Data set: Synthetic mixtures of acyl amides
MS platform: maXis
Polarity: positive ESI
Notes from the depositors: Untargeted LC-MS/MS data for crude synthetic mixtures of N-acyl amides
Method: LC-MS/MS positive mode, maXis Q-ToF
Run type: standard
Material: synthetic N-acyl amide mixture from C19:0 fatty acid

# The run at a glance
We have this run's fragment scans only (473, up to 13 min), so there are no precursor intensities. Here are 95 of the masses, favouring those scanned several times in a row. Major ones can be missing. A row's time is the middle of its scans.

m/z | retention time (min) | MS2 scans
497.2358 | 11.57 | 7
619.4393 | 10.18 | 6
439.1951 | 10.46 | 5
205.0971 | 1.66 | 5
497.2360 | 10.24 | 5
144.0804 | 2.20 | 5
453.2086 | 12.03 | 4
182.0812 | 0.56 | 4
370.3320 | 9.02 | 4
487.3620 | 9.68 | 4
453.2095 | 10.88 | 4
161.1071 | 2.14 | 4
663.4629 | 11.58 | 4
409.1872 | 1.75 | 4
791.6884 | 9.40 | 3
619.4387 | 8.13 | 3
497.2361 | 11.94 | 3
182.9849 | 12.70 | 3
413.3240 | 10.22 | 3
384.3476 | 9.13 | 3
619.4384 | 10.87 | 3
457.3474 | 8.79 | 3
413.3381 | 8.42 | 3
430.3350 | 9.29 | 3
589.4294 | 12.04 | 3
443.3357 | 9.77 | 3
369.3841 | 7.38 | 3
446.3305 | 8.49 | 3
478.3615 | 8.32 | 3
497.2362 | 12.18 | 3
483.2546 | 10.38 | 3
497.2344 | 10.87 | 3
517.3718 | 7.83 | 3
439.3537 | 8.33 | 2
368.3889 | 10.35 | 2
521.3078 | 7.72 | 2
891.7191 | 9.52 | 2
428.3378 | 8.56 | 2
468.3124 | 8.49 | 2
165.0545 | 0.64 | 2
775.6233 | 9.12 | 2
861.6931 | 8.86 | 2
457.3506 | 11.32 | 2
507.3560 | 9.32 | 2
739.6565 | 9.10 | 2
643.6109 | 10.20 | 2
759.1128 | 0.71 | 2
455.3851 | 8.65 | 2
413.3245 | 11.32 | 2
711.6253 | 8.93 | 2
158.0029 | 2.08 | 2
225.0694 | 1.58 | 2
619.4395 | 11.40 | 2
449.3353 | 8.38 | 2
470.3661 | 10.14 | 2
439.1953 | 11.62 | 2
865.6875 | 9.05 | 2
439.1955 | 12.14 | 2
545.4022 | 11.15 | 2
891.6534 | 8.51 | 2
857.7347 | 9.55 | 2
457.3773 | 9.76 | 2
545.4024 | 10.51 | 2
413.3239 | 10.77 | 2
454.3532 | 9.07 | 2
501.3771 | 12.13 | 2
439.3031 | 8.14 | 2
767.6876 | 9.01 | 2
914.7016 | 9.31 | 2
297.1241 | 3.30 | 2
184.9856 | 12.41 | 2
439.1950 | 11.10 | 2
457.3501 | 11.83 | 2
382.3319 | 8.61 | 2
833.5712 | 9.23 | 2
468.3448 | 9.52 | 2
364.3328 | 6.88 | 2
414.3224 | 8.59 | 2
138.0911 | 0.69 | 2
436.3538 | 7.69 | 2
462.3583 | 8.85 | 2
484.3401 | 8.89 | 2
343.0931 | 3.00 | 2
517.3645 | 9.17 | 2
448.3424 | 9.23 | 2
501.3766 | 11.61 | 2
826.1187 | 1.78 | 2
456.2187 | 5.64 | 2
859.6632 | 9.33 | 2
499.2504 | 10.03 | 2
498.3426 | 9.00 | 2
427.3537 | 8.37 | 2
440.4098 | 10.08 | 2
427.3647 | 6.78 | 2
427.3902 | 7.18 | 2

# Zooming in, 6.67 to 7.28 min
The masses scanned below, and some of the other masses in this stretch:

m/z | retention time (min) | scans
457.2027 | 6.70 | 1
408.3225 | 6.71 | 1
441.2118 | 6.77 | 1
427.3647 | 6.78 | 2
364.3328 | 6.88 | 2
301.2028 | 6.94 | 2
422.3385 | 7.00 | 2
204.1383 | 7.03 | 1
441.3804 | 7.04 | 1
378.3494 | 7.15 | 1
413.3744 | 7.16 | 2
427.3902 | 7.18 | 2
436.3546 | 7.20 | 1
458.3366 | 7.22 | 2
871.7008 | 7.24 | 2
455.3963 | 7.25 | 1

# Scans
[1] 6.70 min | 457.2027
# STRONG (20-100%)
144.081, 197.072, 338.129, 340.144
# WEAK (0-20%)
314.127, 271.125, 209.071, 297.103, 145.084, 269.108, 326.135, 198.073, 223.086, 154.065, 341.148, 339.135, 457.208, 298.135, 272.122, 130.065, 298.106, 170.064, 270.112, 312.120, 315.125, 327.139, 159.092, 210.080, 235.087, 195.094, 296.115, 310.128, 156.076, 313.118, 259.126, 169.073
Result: Ion formula probably C30H25N4O+.

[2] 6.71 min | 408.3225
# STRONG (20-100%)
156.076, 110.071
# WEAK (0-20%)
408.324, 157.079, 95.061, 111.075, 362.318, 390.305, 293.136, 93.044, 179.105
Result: C23H42N3O3+; most likely C23H41N3O3 as [M+H]+. No structure assigned.
Chance of each structure for C23H41N3O3 [M+H]+: CCCCCCCCCCCCCCCCC(=O)NC(Cc1ncc[nH]1)C(=O)O: 25%; 2-(heptadecanoylamino)-3-(1H-imidazol-5-yl)propanoic acid, CCCCCCCCCCCCCCCCC(=O)NC(Cc1cnc[nH]1)C(=O)O (in silico): 13%; not listed: 62%

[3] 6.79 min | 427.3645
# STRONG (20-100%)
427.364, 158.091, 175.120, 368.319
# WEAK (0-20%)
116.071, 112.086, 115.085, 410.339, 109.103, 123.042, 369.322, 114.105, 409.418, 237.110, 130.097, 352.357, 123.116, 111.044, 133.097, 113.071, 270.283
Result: C23H47N4O3+; most likely C23H46N4O3 as [M+H]+. No structure assigned.
Chance of each structure for C23H46N4O3 [M+H]+: CCCCCCCCCCCCCCCCC(=O)NC(CCCNC(=N)N)C(=O)O (in silico): 12%; not listed: 88%

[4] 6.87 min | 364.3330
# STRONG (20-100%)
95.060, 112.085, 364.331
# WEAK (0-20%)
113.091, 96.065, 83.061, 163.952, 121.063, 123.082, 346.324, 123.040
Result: [M+H]+ of histamine-C17:0 (C22H41N3O); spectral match. CCCCCCCCCCCCCCCCC(=O)NCCc1ncc[nH]1 Chain, branch and double-bond positions are not determined.

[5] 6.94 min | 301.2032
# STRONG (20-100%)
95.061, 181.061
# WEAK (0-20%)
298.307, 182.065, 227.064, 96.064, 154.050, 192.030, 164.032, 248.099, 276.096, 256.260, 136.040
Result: By mass alone: 95.061 C5H7N2+.

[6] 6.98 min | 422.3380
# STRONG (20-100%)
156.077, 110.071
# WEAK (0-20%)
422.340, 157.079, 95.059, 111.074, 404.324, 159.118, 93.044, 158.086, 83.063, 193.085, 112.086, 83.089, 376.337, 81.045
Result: C24H44N3O3+; most likely C24H43N3O3 as [M+H]+. No structure assigned. Likely class: Carboxylic acids and derivatives.
Chance of each structure for C24H43N3O3 [M+H]+: His-C18:0, CCCCCCCCCCCCCCCCCC(=O)NC(Cc1ncc[nH]1)C(=O)O: 21%; 3-(1H-imidazol-5-yl)-2-(octadecanoylamino)propanoic acid, CCCCCCCCCCCCCCCCCC(=O)NC(Cc1cnc[nH]1)C(=O)O: 12%; not listed: 67%

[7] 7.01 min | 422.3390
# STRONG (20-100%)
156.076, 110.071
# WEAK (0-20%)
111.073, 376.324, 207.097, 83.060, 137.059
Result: C24H44N3O3+; most likely C24H43N3O3 as [M+H]+. No structure assigned.
Chance of each structure for C24H43N3O3 [M+H]+: His-C18:0, CCCCCCCCCCCCCCCCCC(=O)NC(Cc1ncc[nH]1)C(=O)O: 21%; 3-(1H-imidazol-5-yl)-2-(octadecanoylamino)propanoic acid, CCCCCCCCCCCCCCCCCC(=O)NC(Cc1cnc[nH]1)C(=O)O: 12%; not listed: 67%

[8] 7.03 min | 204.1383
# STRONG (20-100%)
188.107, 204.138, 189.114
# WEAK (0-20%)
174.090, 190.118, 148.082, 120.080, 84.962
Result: C13H18NO+; most likely C13H17NO as [M+H]+. No structure assigned.

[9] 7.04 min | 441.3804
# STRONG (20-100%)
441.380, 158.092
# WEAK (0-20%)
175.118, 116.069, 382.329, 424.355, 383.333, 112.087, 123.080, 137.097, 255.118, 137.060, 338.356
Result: [M+H]+ of C24H48N4O3; probably CCCCCCCCCCCCCCCCCC(=O)NC(CCCN=C(N)N)C(=O)O or a near isomer. Likely class: Carboxylic acids and derivatives.
Chance of each structure for C24H48N4O3 [M+H]+: CCCCCCCCCCCCCCCCCC(=O)NC(CCCN=C(N)N)C(=O)O: 26%; not listed: 74%

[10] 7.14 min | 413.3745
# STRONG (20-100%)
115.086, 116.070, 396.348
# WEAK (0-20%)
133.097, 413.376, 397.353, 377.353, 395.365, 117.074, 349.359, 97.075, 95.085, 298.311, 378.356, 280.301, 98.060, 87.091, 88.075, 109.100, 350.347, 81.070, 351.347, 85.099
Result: Neutral losses: NH3 to 396.348. C24H49N2O3+; most likely C24H48N2O3 as [M+H]+. No structure assigned.

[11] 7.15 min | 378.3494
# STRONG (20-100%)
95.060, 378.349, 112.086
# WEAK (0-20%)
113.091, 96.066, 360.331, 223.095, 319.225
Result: C23H44N3O+; most likely C23H43N3O as [M+H]+. No structure assigned.
Chance of each structure for C23H43N3O [M+H]+: histamine-C18:0, CCCCCCCCCCCCCCCCCC(=O)NCCc1ncc[nH]1: 27%; not listed: 73%

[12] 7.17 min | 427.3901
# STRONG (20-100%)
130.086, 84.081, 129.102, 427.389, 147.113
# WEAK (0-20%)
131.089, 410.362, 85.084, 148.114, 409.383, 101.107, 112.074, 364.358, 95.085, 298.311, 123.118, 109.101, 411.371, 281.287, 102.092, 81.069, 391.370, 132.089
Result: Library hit: CCCCCCCCCCCCCCCCCCC(=O)NC(CCCCN)C(=O)O; C25H50N2O3; [M+H]+. The spectrum does not place double bonds or branches.

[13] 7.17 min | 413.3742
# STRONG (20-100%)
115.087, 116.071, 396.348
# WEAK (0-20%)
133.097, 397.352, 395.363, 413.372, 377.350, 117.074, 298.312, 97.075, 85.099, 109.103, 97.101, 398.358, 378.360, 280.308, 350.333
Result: Neutral losses: NH3 to 396.348. C24H49N2O3+; most likely C24H48N2O3 as [M+H]+. No structure assigned. Likely class: Carboxylic acids and derivatives.

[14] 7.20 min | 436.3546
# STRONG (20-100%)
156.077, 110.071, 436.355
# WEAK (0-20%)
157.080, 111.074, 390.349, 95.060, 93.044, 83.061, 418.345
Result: Neutral formula C25H45N3O3 ([M+H]+); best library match His-C19:0, SMILES CCCCCCCCCCCCCCCCCCC(=O)NC(Cc1ncc[nH]1)C(=O)O. Branching and double-bond position are not determined by this spectrum.

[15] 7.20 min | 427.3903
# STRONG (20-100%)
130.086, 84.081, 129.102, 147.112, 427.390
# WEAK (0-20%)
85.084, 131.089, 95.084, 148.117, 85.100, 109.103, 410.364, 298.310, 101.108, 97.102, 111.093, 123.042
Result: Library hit: CCCCCCCCCCCCCCCCCCC(=O)NC(CCCCN)C(=O)O; C25H50N2O3; [M+H]+. Chain isomers are possible.

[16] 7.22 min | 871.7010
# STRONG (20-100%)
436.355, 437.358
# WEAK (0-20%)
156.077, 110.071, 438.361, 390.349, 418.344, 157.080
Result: Appears at about the same time as scan 14, and the two masses fit one molecule, C25H45N3O3, as [M+H]+ there and [2M+H]+ here. [2M+H]+ of C25H45N3O3; a weak lead is His-C19:0, CCCCCCCCCCCCCCCCCCC(=O)NC(Cc1ncc[nH]1)C(=O)O or something close to it. Likely class: Carboxylic acids and derivatives. Another ion of the same compound would help confirm this.

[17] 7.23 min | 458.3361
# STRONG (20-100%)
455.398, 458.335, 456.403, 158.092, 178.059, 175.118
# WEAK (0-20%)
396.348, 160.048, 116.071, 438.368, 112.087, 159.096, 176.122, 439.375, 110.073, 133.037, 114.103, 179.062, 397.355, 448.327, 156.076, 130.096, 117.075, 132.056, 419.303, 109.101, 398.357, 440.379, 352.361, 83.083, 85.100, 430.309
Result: Elutes with scan 14, and the two masses fit one molecule, C25H45N3O3, as [M+H]+ there and [M+Na]+ here. The ion is then C25H45N3NaO3+.

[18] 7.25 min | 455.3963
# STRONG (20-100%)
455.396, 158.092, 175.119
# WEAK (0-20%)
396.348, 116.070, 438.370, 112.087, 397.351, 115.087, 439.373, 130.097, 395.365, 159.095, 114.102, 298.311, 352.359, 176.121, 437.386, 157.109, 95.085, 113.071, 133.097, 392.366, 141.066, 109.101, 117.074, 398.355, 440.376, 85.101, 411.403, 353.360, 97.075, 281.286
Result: The ion is C25H51N4O3+.

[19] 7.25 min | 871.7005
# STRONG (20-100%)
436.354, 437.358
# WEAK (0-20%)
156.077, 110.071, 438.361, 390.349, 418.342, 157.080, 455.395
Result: Elutes with scan 14, and together they fit one molecule, C25H45N3O3, as [M+H]+ there and [2M+H]+ here. [2M+H]+ of C25H45N3O3; a weak lead is His-C19:0, CCCCCCCCCCCCCCCCCCC(=O)NC(Cc1ncc[nH]1)C(=O)O or something close to it. Another ion of the same compound would help confirm this.

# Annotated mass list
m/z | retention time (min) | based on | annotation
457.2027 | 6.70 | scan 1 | tentatively C30H25N4O+
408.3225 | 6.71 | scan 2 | probably C23H41N3O3 [M+H]+
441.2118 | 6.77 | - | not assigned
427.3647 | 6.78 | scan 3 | probably C23H46N4O3 [M+H]+
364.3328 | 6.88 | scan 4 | putatively histamine-C17:0 or an isomer, C22H41N3O [M+H]+
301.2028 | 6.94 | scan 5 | not assigned
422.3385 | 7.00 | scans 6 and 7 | probably C24H43N3O3 [M+H]+
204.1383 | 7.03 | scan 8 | probably C13H17NO [M+H]+
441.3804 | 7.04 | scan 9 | likely CCCCCCCCCCCCCCCCCC(=O)NC(CCCN=C(N)N)C(=O)O or an isomer, C24H48N4O3 [M+H]+
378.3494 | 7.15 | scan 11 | probably C23H43N3O [M+H]+
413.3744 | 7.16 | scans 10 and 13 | probably C24H48N2O3 [M+H]+
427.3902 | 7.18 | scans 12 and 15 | putatively CCCCCCCCCCCCCCCCCCC(=O)NC(CCCCN)C(=O)O or an isomer, C25H50N2O3 [M+H]+
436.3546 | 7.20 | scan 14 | putatively His-C19:0 or an isomer, C25H45N3O3 [M+H]+
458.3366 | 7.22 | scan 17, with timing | probably [M+Na]+ of the molecule that gives 436.3546 (putatively His-C19:0 or an isomer)
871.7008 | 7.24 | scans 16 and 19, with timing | probably [2M+H]+ of the molecule that gives 436.3546 (putatively His-C19:0 or an isomer)
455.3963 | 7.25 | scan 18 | C25H51N4O3+

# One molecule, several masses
- At 7.20 min, 3 masses probably come from one molecule, putatively His-C19:0 or an isomer (C25H45N3O3): 436.3546 [M+H]+, 458.3366 [M+Na]+ and 871.7008 [2M+H]+.